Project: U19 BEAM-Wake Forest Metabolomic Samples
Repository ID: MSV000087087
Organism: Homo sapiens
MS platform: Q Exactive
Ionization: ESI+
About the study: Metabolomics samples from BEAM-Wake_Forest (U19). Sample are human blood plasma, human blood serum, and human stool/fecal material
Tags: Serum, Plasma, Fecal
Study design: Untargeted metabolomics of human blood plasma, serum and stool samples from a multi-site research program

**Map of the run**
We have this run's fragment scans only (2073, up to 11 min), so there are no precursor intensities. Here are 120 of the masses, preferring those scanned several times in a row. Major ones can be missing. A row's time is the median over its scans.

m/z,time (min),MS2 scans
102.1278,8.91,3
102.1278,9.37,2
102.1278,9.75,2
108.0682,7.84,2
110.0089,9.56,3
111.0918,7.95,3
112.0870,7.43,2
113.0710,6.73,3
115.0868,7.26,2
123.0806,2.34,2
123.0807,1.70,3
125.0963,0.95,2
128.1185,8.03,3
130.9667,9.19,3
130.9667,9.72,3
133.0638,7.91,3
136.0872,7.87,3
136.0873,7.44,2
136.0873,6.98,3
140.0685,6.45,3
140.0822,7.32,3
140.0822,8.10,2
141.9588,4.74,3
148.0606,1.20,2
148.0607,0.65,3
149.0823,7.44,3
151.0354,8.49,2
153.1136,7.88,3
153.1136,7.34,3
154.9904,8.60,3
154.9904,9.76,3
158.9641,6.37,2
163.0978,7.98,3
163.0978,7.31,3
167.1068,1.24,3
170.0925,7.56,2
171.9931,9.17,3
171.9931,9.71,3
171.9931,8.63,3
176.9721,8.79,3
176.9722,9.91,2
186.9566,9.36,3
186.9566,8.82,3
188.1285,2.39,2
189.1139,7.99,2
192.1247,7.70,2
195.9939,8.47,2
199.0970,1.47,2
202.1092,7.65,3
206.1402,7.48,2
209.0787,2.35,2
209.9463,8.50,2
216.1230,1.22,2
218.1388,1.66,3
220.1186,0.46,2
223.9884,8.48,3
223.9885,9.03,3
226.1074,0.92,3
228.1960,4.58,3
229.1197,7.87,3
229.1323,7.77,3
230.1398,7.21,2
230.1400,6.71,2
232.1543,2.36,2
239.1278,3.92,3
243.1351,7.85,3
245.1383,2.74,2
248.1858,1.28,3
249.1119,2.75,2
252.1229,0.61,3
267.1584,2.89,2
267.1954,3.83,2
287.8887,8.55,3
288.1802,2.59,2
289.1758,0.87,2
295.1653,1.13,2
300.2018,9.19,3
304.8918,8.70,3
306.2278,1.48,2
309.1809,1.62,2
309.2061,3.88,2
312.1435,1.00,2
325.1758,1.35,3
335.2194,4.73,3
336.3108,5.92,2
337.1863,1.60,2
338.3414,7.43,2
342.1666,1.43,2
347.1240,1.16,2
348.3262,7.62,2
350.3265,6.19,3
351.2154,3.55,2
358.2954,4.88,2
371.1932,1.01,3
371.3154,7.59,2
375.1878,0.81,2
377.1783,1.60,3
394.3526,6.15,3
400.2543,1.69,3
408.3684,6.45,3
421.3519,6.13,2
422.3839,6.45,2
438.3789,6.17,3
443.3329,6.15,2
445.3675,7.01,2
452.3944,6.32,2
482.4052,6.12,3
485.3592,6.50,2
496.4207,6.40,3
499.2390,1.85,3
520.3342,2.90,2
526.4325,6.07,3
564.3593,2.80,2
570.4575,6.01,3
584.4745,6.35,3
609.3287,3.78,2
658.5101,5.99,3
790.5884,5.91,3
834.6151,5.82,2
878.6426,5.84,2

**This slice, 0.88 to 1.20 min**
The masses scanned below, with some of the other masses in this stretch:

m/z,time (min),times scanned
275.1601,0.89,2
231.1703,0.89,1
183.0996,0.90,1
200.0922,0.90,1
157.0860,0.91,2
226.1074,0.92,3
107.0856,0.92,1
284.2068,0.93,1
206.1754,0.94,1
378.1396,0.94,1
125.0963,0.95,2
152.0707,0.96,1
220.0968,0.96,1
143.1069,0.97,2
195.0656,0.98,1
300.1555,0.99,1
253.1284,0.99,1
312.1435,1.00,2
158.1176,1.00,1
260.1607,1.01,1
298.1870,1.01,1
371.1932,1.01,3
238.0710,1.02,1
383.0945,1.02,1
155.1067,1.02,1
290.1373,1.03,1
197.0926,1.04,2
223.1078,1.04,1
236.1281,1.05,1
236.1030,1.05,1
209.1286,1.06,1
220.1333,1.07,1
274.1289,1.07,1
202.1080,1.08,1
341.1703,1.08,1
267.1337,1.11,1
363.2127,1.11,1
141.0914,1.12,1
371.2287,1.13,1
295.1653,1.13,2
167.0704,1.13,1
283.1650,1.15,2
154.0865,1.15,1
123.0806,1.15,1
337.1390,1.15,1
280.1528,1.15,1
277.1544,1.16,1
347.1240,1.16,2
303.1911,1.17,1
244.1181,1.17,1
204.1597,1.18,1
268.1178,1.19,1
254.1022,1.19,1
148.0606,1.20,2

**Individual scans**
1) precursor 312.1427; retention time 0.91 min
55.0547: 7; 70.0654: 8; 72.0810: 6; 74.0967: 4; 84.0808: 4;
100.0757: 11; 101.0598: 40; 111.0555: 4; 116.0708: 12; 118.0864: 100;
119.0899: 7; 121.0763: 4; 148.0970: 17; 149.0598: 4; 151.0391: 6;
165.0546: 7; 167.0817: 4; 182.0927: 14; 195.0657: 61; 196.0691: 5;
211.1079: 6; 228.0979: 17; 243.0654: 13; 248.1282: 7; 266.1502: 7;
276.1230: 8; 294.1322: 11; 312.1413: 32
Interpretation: Neutral losses: H2O to 294.1322. Small ions: 148.0970 C6H14NO3+, 118.0864 C5H12NO2+, 116.0708 C5H10NO2+, 101.0598 C5H9O2+, 100.0757 C5H10NO+, 72.0810 C4H10N+, 70.0654 C4H8N+, 55.0547 C4H7+.

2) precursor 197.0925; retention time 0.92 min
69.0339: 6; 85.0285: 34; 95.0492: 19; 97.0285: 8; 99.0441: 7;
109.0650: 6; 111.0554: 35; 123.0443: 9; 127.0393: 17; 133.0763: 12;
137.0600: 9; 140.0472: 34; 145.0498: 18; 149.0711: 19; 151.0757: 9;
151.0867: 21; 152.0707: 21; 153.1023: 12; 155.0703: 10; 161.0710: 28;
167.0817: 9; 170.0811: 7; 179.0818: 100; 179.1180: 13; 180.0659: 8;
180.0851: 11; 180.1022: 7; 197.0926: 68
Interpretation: Formula only (level 4): C9H12N2O3, [M+H]+.
Peak formulas, by exact mass: 69.0339 C4H5O+; 85.0285 C4H5O2+; 95.0492 C6H7O+; 97.0285 C5H5O2+; 99.0441 C5H7O2+; 109.0650 C7H9O+; 111.0554 C5H7N2O+; 123.0443 C7H7O2+; 127.0393 C6H7O3+; 133.0763 C8H9N2+; 137.0600 C8H9O2+; 140.0472 C7H8O3+•; 149.0711 C8H9N2O+; 151.0867 C8H11N2O+; 152.0707 C8H10NO2+; 153.1023 C8H13N2O+; 155.0703 C8H11O3+; 161.0710 C9H9N2O+; 167.0817 C8H11N2O2+; 170.0811 C8H12NO3+; 179.0818 C9H11N2O2+; 180.0659 C9H10NO3+; 197.0926 precursor

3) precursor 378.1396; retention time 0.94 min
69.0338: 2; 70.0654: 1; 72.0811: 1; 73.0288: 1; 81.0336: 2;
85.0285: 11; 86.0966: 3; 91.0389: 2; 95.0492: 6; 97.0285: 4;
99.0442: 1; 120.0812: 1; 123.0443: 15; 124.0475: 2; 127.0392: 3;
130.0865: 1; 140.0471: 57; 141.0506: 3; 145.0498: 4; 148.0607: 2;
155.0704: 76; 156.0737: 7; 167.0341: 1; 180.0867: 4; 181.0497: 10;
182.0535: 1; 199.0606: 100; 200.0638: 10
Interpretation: Glucosyringic acid, COc1cc(C(=O)O)cc(OC)c1OC1OC(CO)C(O)C(O)C1O or a close isomer (C15H20O10, [M+NH4]+). Class: Tannins.
Peak formulas, by exact mass: 85.0285 C4H5O2+; 95.0492 C6H7O+; 123.0443 C7H7O2+; 140.0471 C7H8O3+•; 155.0704 C8H11O3+; 180.0867 C6H14NO5+; 181.0497 C9H9O4+; 199.0606 C9H11O5+
Chance of each structure for C15H20O10 [M+NH4]+: Glucosyringic acid, COc1cc(C(=O)O)cc(OC)c1OC1OC(CO)C(O)C(O)C1O (0.40); Benzoic acid + 1O, 2MeO, O-Hex, COc1cc(C(=O)OC2OC(CO)C(O)C(O)C2O)cc(OC)c1O (0.12); something else (0.48)

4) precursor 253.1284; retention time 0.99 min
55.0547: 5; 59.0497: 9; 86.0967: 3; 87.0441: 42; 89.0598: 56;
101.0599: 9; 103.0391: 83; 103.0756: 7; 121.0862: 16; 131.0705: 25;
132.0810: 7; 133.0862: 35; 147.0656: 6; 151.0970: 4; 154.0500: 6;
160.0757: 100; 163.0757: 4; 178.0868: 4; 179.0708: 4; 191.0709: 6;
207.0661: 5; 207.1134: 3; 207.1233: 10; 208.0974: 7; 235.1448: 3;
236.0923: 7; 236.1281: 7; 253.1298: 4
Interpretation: Likely formula C10H20O7 ([M+H]+, ion C10H21O7+).
Peak formulas, by exact mass: 55.0547 C4H7+; 59.0497 C3H7O+; 87.0441 C4H7O2+; 89.0598 C4H9O2+; 101.0599 C5H9O2+; 103.0391 C4H7O3+; 103.0756 C5H11O2+; 121.0862 C5H13O3+; 131.0705 C6H11O3+; 133.0862 C6H13O3+; 147.0656 C6H11O4+; 163.0757 C10H11O2+; 207.1233 C9H19O5+; 253.1298 precursor

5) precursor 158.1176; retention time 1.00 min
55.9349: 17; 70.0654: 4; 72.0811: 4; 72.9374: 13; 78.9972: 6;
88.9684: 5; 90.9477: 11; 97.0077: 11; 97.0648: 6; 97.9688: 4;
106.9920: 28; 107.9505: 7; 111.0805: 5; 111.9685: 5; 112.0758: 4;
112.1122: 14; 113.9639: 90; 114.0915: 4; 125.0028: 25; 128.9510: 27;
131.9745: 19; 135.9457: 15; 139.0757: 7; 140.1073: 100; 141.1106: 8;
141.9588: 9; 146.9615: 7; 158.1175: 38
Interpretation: Composition C8H16NO2+; not identified further. Much of the strong signal is not assigned to this ion.

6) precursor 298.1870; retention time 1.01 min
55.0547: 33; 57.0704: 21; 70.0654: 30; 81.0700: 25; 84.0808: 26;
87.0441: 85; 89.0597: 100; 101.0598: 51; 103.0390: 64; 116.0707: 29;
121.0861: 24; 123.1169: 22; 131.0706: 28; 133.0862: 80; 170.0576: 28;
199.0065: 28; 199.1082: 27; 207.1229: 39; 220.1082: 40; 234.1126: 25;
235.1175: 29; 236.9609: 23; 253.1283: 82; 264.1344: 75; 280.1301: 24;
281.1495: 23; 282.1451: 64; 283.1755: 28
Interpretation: Ion formula probably C12H28NO7+. A better scan would help confirm this.
Peak formulas, by exact mass: 55.0547 C4H7+; 57.0704 C4H9+; 81.0700 C6H9+; 87.0441 C4H7O2+; 89.0597 C4H9O2+; 101.0598 C5H9O2+; 103.0390 C4H7O3+; 121.0861 C5H13O3+; 123.1169 C9H15+; 131.0706 C6H11O3+; 133.0862 C6H13O3+; 207.1229 C9H19O5+; 235.1175 C10H19O6+; 253.1283 C10H21O7+

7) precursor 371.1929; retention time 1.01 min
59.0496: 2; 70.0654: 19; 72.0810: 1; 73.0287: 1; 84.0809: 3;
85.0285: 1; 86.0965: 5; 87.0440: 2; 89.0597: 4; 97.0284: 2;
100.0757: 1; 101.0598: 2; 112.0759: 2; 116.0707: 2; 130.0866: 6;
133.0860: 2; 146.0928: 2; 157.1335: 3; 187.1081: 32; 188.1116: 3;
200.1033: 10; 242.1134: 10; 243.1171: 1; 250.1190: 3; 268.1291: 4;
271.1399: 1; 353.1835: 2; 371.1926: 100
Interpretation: Ion formula probably C16H27N4O6+. A better scan would help confirm this.
Peak formulas, by exact mass: 59.0496 C3H7O+; 70.0654 C4H8N+; 72.0810 C4H10N+; 73.0287 C3H5O2+; 84.0809 C5H10N+; 86.0965 C5H12N+; 87.0440 C4H7O2+; 89.0597 C4H9O2+; 97.0284 C5H5O2+; 100.0757 C5H10NO+; 101.0598 C5H9O2+; 112.0759 C6H10NO+; 116.0707 C5H10NO2+; 130.0866 C6H12NO2+; 133.0860 C6H13O3+; 146.0928 C5H12N3O2+; 157.1335 C8H17N2O+; 187.1081 C8H15N2O3+; 200.1033 C8H14N3O3+; 242.1134 C10H16N3O4+; 250.1190 C12H16N3O3+; 268.1291 C12H18N3O4+; 271.1399 C11H19N4O4+; 371.1926 precursor

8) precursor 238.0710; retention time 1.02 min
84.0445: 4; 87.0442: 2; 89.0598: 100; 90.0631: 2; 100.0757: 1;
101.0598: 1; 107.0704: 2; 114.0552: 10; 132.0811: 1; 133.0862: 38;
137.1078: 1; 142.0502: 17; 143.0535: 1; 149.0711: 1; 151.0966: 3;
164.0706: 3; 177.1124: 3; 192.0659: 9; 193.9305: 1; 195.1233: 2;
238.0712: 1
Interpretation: Composition C11H12NO5+; not identified further. A better scan would help confirm this.

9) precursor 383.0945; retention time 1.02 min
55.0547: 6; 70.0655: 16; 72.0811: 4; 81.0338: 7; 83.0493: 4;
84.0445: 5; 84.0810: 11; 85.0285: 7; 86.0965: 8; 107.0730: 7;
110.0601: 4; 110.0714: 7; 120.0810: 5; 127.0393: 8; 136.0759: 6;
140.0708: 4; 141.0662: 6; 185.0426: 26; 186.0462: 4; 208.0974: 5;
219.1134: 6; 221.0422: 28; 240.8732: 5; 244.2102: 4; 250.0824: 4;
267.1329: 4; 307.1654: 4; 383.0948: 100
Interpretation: Comes out with scan 3, and the two masses fit one molecule, C15H20O10, as [M+NH4]+ there and [M+Na]+ here. Going by this scan only: Neutral losses: C6H10O5 to 221.0422. Small ions: 141.0662 C6H9N2O2+, 140.0708 C7H10NO2+, 136.0759 C8H10NO+, 127.0393 C6H7O3+, 120.0810 C8H10N+, 110.0714 C5H8N3+, 110.0601 C6H8NO+, 86.0965 C5H12N+, 85.0285 C4H5O2+, 84.0810 C5H10N+, 84.0445 C4H6NO+, 83.0493 C5H7O+, 81.0338 C5H5O+, 72.0811 C4H10N+, 70.0655 C4H8N+, 55.0547 C4H7+. Often a marker: 136.0759 (tyrosine immonium), 120.0810 (phenylalanine immonium), 110.0714 (histidine immonium); isomers are possible. Tentative formulas, best first: C13H15N6O8+, score 0.10.

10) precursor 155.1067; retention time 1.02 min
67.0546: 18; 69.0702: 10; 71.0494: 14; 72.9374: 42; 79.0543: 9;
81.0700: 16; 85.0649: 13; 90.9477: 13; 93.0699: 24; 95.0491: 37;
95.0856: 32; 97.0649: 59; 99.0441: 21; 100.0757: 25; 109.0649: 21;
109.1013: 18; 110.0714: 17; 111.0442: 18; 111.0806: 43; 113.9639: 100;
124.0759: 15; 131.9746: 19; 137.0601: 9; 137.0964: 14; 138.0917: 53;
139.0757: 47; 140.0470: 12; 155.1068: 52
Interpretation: Likely formula C9H14O2 ([M+H]+, ion C9H15O2+).
Peak formulas, by exact mass: 67.0546 C5H7+; 69.0702 C5H9+; 71.0494 C4H7O+; 79.0543 C6H7+; 81.0700 C6H9+; 85.0649 C5H9O+; 93.0699 C7H9+; 95.0491 C6H7O+; 95.0856 C7H11+; 97.0649 C6H9O+; 99.0441 C5H7O2+; 109.0649 C7H9O+; 109.1013 C8H13+; 111.0442 C6H7O2+; 111.0806 C7H11O+; 137.0964 C9H13O+; 139.0757 C8H11O2+; 155.1068 precursor

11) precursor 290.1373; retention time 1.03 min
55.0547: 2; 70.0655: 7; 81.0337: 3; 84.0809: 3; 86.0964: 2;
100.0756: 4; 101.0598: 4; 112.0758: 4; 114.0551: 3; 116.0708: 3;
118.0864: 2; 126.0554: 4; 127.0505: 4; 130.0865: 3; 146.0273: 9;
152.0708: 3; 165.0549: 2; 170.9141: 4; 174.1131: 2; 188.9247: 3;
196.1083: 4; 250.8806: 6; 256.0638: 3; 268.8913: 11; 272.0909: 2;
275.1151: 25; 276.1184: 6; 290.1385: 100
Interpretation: Ion formula probably C16H20NO4+.
Peak formulas, by exact mass: 55.0547 C4H7+; 70.0655 C4H8N+; 81.0337 C5H5O+; 84.0809 C5H10N+; 86.0964 C5H12N+; 100.0756 C5H10NO+; 101.0598 C5H9O2+; 112.0758 C6H10NO+; 114.0551 C5H8NO2+; 116.0708 C5H10NO2+; 118.0864 C5H12NO2+; 126.0554 C6H8NO2+; 130.0865 C6H12NO2+; 152.0708 C8H10NO2+; 165.0549 C9H9O3+; 174.1131 C8H16NO3+; 275.1151 C15H17NO4+•; 290.1385 precursor

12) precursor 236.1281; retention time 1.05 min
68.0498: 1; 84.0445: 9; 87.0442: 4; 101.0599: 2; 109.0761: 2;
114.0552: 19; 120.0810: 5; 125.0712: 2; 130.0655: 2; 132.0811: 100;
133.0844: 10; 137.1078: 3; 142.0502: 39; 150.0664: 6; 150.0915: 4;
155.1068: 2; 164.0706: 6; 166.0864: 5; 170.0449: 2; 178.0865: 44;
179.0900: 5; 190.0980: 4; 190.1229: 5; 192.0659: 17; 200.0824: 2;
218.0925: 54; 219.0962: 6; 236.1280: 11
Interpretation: Tentatively 2-(3-oxobutylamino)-3-phenylpropanoic acid, CC(=O)CCNC(Cc1ccccc1)C(=O)O (C13H17NO3, [M+H]+). Class: Carboxylic acids and derivatives.
Peak formulas, by exact mass: 84.0445 C4H6NO+; 114.0552 C5H8NO2+; 120.0810 C8H10N+; 132.0811 C9H10N+; 142.0502 C6H8NO3+; 150.0915 C9H12NO+; 164.0706 C9H10NO2+; 166.0864 C9H12NO2+; 178.0865 C10H12NO2+; 190.1229 C12H16NO+; 192.0659 C10H10NO3+; 236.1280 precursor
Chance of each structure for C13H17NO3 [M+H]+: 2-(3-oxobutylamino)-3-phenylpropanoic acid, CC(=O)CCNC(Cc1ccccc1)C(=O)O (0.54); something else (0.46)

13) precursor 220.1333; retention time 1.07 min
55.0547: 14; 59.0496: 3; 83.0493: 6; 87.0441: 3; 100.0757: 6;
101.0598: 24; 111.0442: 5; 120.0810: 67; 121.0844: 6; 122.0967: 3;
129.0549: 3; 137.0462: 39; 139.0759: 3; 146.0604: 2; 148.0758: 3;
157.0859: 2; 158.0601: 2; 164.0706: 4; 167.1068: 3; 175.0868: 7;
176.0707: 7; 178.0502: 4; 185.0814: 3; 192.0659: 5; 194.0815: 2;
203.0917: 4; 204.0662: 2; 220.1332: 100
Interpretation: Composition C13H18NO2+; not identified further.
Peak formulas, by exact mass: 55.0547 C4H7+; 59.0496 C3H7O+; 83.0493 C5H7O+; 100.0757 C5H10NO+; 101.0598 C5H9O2+; 111.0442 C6H7O2+; 120.0810 C8H10N+; 139.0759 C8H11O2+; 164.0706 C9H10NO2+; 167.1068 C10H15O2+; 176.0707 C10H10NO2+; 220.1332 precursor

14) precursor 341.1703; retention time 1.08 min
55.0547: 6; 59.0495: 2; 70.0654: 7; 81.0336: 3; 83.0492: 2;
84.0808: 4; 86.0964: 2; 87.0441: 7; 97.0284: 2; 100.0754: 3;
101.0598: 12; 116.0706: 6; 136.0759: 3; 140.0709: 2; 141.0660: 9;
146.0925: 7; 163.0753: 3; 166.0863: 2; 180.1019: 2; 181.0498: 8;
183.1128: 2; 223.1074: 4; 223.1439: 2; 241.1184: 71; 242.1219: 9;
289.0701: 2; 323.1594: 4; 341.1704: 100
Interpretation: Tentative formulas, best first: C16H25N2O6+, score 0.67. The first would be C16H24N2O6 as [M+H]+. If C16H25N2O6+: assigned ions: 241.1184 C11H17N2O4+, 223.1074 C11H15N2O3+, 181.0498 C9H9O4+, 141.0660 C6H9N2O2+, 116.0706 C5H10NO2+, 101.0598 C5H9O2+, 87.0441 C4H7O2+, 84.0808 C5H10N+, 81.0336 C5H5O+, 70.0654 C4H8N+, 55.0547 C4H7+.

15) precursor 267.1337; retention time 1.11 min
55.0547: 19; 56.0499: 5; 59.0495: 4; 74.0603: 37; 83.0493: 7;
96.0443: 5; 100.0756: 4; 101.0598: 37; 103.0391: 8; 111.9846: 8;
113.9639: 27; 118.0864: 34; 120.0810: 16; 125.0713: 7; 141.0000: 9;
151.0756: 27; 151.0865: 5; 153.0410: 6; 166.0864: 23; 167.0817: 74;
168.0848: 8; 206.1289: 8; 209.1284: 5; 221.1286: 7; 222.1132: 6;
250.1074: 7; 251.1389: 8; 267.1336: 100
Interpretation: Tentatively H-Thr-Phe-OH, CC(O)C(N)C(=O)NC(Cc1ccccc1)C(=O)O or a related isomer (C13H18N2O4, [M+H]+). Class: Carboxylic acids and derivatives.
Peak formulas, by exact mass: 55.0547 C4H7+; 56.0499 C3H6N+; 59.0495 C3H7O+; 74.0603 C3H8NO+; 83.0493 C5H7O+; 96.0443 C5H6NO+; 100.0756 C5H10NO+; 101.0598 C5H9O2+; 103.0391 C4H7O3+; 118.0864 C5H12NO2+; 120.0810 C8H10N+; 125.0713 C6H9N2O+; 151.0756 C9H11O2+; 151.0865 C8H11N2O+; 166.0864 C9H12NO2+; 167.0817 C8H11N2O2+; 209.1284 C11H17N2O2+; 221.1286 C12H17N2O2+; 222.1132 C12H16NO3+; 250.1074 C13H16NO4+; 267.1336 precursor

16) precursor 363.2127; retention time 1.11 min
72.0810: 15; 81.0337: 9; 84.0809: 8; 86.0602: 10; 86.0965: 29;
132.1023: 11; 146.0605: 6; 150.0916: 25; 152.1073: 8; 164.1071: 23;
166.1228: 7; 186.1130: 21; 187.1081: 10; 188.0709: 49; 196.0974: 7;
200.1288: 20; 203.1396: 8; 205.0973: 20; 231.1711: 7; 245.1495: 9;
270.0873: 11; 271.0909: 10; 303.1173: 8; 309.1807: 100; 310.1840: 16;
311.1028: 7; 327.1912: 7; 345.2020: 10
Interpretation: Likely formula C16H30N2O7 ([M+H]+, ion C16H31N2O7+).
Peak formulas, by exact mass: 72.0810 C4H10N+; 81.0337 C5H5O+; 84.0809 C5H10N+; 86.0602 C4H8NO+; 86.0965 C5H12N+; 132.1023 C6H14NO2+; 146.0605 C9H8NO+; 150.0916 C9H12NO+; 152.1073 C9H14NO+; 164.1071 C10H14NO+; 166.1228 C10H16NO+; 186.1130 C9H16NO3+; 187.1081 C8H15N2O3+; 188.0709 C11H10NO2+; 196.0974 C10H14NO3+; 200.1288 C10H18NO3+; 203.1396 C9H19N2O3+; 231.1711 C11H23N2O3+; 245.1495 C11H21N2O4+; 309.1807 C16H25N2O4+; 327.1912 C16H27N2O5+; 345.2020 C16H29N2O6+

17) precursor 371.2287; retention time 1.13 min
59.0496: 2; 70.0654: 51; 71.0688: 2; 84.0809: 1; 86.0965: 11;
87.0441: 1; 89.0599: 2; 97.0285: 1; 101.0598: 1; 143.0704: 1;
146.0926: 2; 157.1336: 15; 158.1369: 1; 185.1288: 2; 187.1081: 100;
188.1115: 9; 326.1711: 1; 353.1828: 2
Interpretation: Likely formula C17H30N4O5 ([M+H]+, ion C17H31N4O5+). Class: Polypeptides.
Peak formulas, by exact mass: 70.0654 C4H8N+; 86.0965 C5H12N+; 157.1336 C8H17N2O+; 187.1081 C8H15N2O3+

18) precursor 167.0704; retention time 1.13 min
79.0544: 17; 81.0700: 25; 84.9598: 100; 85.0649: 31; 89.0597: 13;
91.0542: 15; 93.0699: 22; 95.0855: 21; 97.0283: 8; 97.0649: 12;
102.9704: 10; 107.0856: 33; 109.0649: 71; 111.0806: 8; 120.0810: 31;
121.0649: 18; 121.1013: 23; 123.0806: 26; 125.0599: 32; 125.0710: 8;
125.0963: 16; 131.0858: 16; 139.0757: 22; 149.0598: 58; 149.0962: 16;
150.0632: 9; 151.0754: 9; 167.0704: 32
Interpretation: Neutral losses: H2O to 149.0598, C2H2O to 125.0599, CO2 to 123.0806, C3H2O3 to 81.0700. Small ions: 139.0757 C8H11O2+, 125.0710 C6H9N2O+, 125.0599 C7H9O2+, 123.0806 C8H11O+, 121.0649 C8H9O+, 111.0806 C7H11O+, 109.0649 C7H9O+, 107.0856 C8H11+, 97.0649 C6H9O+, 97.0283 C5H5O2+, 95.0855 C7H11+, 93.0699 C7H9+, 91.0542 C7H7+, 89.0597 C4H9O2+, 85.0649 C5H9O+, 81.0700 C6H9+, 79.0544 C6H7+.

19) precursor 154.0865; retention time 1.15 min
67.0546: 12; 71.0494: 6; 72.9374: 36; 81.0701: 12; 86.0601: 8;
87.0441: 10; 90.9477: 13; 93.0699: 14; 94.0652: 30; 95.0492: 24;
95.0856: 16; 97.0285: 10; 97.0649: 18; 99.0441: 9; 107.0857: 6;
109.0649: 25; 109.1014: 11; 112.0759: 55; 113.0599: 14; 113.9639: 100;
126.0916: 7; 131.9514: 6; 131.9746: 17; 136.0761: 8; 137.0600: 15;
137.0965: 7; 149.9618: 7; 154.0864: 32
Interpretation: Ion formula probably C8H12NO2+.
Peak formulas, by exact mass: 67.0546 C5H7+; 71.0494 C4H7O+; 81.0701 C6H9+; 86.0601 C4H8NO+; 87.0441 C4H7O2+; 93.0699 C7H9+; 94.0652 C6H8N+; 95.0492 C6H7O+; 95.0856 C7H11+; 97.0285 C5H5O2+; 97.0649 C6H9O+; 99.0441 C5H7O2+; 109.0649 C7H9O+; 112.0759 C6H10NO+; 113.0599 C6H9O2+; 126.0916 C7H12NO+; 136.0761 C8H10NO+; 137.0600 C8H9O2+; 154.0864 precursor

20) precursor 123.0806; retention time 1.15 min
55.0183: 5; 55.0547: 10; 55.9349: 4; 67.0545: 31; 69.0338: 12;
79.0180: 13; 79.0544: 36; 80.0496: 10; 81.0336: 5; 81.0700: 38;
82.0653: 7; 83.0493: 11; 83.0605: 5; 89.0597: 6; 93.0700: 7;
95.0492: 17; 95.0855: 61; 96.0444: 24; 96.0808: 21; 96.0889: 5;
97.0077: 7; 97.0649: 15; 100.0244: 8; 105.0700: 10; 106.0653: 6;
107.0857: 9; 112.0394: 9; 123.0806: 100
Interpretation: Likely formula C8H10O ([M+H]+, ion C8H11O+).
Peak formulas, by exact mass: 55.0183 C3H3O+; 55.0547 C4H7+; 67.0545 C5H7+; 69.0338 C4H5O+; 79.0180 C5H3O+; 79.0544 C6H7+; 81.0336 C5H5O+; 81.0700 C6H9+; 83.0493 C5H7O+; 93.0700 C7H9+; 95.0492 C6H7O+; 95.0855 C7H11+; 97.0649 C6H9O+; 105.0700 C8H9+; 123.0806 precursor

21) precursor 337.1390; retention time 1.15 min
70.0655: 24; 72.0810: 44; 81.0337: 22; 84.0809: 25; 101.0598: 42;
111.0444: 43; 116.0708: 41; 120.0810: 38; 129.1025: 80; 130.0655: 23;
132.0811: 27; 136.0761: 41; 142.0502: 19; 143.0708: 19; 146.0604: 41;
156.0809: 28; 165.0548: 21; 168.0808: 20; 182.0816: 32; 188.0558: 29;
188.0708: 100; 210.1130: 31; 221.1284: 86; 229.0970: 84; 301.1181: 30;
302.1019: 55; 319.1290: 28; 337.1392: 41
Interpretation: Likely formula C16H20N2O6 ([M+H]+, ion C16H21N2O6+). A better scan would help confirm this.
Peak formulas, by exact mass: 70.0655 C4H8N+; 72.0810 C4H10N+; 81.0337 C5H5O+; 84.0809 C5H10N+; 101.0598 C5H9O2+; 111.0444 C6H7O2+; 116.0708 C5H10NO2+; 120.0810 C8H10N+; 129.1025 C6H13N2O+; 130.0655 C9H8N+; 132.0811 C9H10N+; 136.0761 C8H10NO+; 142.0502 C6H8NO3+; 143.0708 C7H11O3+; 146.0604 C9H8NO+; 156.0809 C11H10N+; 165.0548 C9H9O3+; 168.0808 C12H10N+; 182.0816 C9H12NO3+; 188.0558 C7H10NO5+; 188.0708 C11H10NO2+; 210.1130 C11H16NO3+; 221.1284 C12H17N2O2+; 229.0970 C13H13N2O2+; 301.1181 C16H17N2O4+; 302.1019 C16H16NO5+; 319.1290 C16H19N2O5+; 337.1392 precursor
Chance of each structure for C16H20N2O6 [M+H]+: NC(Cc1cn(C2OCC(O)C(O)C2O)c2ccccc12)C(=O)O (0.07); NC(Cc1c(C2OCC(O)C(O)C2O)[nH]c2ccccc12)C(=O)O (0.06); NC(Cc1cn(C2OC(CO)C(O)C2O)c2ccccc12)C(=O)O (in silico) (0.04); O=C(O)C1Cc2c([nH]c3ccccc23)C(C(O)C(O)C(O)CO)N1 (0.04); something else (0.79)

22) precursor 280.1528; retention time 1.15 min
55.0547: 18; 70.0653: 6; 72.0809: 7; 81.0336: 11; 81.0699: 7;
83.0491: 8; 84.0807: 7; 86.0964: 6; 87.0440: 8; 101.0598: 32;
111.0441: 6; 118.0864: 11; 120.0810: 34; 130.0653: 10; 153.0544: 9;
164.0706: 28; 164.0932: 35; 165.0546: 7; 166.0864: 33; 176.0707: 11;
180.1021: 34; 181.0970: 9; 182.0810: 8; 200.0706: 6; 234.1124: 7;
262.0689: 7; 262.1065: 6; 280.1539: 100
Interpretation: Ion formula probably C15H22NO4+.
Peak formulas, by exact mass: 55.0547 C4H7+; 70.0653 C4H8N+; 72.0809 C4H10N+; 81.0336 C5H5O+; 81.0699 C6H9+; 83.0491 C5H7O+; 84.0807 C5H10N+; 86.0964 C5H12N+; 87.0440 C4H7O2+; 101.0598 C5H9O2+; 111.0441 C6H7O2+; 118.0864 C5H12NO2+; 120.0810 C8H10N+; 130.0653 C9H8N+; 153.0544 C8H9O3+; 164.0706 C9H10NO2+; 165.0546 C9H9O3+; 166.0864 C9H12NO2+; 176.0707 C10H10NO2+; 180.1021 C10H14NO2+; 182.0810 C9H12NO3+; 200.0706 C12H10NO2+; 234.1124 C13H16NO3+; 280.1539 precursor

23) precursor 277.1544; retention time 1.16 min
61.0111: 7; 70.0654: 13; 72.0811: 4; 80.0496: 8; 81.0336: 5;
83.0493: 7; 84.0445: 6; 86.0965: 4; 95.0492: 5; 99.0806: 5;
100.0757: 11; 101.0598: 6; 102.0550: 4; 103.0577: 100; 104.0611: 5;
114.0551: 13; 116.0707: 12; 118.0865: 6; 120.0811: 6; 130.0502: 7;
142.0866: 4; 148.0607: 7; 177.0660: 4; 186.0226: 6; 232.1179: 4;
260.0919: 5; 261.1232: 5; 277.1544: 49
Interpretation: Ion formula probably C15H21N2O3+. A better scan would help confirm this.

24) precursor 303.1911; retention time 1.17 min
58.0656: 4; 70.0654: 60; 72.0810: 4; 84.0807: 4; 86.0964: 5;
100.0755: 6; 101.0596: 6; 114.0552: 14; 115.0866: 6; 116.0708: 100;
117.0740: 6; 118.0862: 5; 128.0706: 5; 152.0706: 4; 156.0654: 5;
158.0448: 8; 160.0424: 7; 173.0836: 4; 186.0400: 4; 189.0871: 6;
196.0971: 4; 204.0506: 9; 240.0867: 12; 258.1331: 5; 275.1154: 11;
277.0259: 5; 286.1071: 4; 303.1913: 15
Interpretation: Ion formula probably C14H27N2O5+. Class: Carboxylic acids and derivatives. A better scan would help confirm this.
Peak formulas, by exact mass: 58.0656 C3H8N+; 70.0654 C4H8N+; 84.0807 C5H10N+; 86.0964 C5H12N+; 100.0755 C5H10NO+; 101.0596 C5H9O2+; 114.0552 C5H8NO2+; 115.0866 C5H11N2O+; 116.0708 C5H10NO2+; 118.0862 C5H12NO2+; 128.0706 C6H10NO2+; 152.0706 C8H10NO2+; 156.0654 C7H10NO3+; 158.0448 C6H8NO4+; 189.0871 C7H13N2O4+; 258.1331 C12H20NO5+; 303.1913 precursor
Chance of each structure for C14H26N2O5 [M+H]+: 9-[[(1S)-4-amino-1-carboxybutyl]amino]-9-oxononanoic acid, NCCCC(NC(=O)CCCCCCCC(=O)O)C(=O)O (0.14); something else (0.86)

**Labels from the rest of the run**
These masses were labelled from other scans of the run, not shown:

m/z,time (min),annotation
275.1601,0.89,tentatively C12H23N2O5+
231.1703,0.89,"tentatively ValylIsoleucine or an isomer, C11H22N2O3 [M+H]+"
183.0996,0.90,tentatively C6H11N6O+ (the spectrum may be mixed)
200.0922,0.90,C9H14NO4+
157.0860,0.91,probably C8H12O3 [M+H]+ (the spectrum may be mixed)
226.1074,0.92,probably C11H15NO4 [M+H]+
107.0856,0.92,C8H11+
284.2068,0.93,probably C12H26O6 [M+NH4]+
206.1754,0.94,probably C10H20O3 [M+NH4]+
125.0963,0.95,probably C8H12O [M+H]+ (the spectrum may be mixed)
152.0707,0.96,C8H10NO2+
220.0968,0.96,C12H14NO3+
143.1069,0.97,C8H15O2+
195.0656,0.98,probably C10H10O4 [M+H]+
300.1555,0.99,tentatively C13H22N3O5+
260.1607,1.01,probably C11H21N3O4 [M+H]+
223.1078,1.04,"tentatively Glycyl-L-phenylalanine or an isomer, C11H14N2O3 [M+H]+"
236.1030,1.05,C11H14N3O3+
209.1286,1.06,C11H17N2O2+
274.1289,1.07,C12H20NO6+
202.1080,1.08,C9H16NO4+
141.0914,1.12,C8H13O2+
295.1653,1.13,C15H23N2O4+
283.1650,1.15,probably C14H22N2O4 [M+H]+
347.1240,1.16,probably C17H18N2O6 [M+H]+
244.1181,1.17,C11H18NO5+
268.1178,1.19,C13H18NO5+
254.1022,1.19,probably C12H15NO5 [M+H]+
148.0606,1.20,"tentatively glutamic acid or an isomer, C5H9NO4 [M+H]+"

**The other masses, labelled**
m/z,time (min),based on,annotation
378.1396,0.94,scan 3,"Glucosyringic acid or an isomer, C15H20O10 [M+NH4]+"
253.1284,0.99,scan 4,probably C10H20O7 [M+H]+
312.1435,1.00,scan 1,unlabelled
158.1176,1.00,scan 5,probably C8H16NO2+ (the spectrum may be mixed)
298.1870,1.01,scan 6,tentatively C12H28NO7+
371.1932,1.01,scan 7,tentatively C16H27N4O6+
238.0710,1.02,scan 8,probably C11H12NO5+
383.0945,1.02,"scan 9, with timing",probably [M+Na]+ of the molecule that gives 378.1396 (Glucosyringic acid or an isomer)
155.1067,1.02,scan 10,probably C9H14O2 [M+H]+
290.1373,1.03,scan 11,tentatively C16H20NO4+
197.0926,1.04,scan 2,probably C9H12N2O3 [M+H]+
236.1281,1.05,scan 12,"tentatively 2-(3-oxobutylamino)-3-phenylpropanoic acid, C13H17NO3 [M+H]+"
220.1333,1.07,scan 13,C13H18NO2+
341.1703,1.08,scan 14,unlabelled
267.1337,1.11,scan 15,"tentatively H-Thr-Phe-OH or an isomer, C13H18N2O4 [M+H]+"
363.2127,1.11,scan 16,probably C16H30N2O7 [M+H]+
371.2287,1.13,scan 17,probably C17H30N4O5 [M+H]+
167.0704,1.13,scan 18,unlabelled
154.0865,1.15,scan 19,tentatively C8H12NO2+
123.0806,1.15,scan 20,probably C8H10O [M+H]+
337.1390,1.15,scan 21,probably C16H20N2O6 [M+H]+
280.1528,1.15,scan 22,tentatively C15H22NO4+
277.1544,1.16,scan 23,tentatively C15H21N2O3+
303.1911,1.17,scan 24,tentatively C14H27N2O5+
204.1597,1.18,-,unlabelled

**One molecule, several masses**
- At 0.94 min, 2 masses probably come from one molecule, Glucosyringic acid or an isomer (C15H20O10): 378.1396 [M+NH4]+ and 383.0945 [M+Na]+.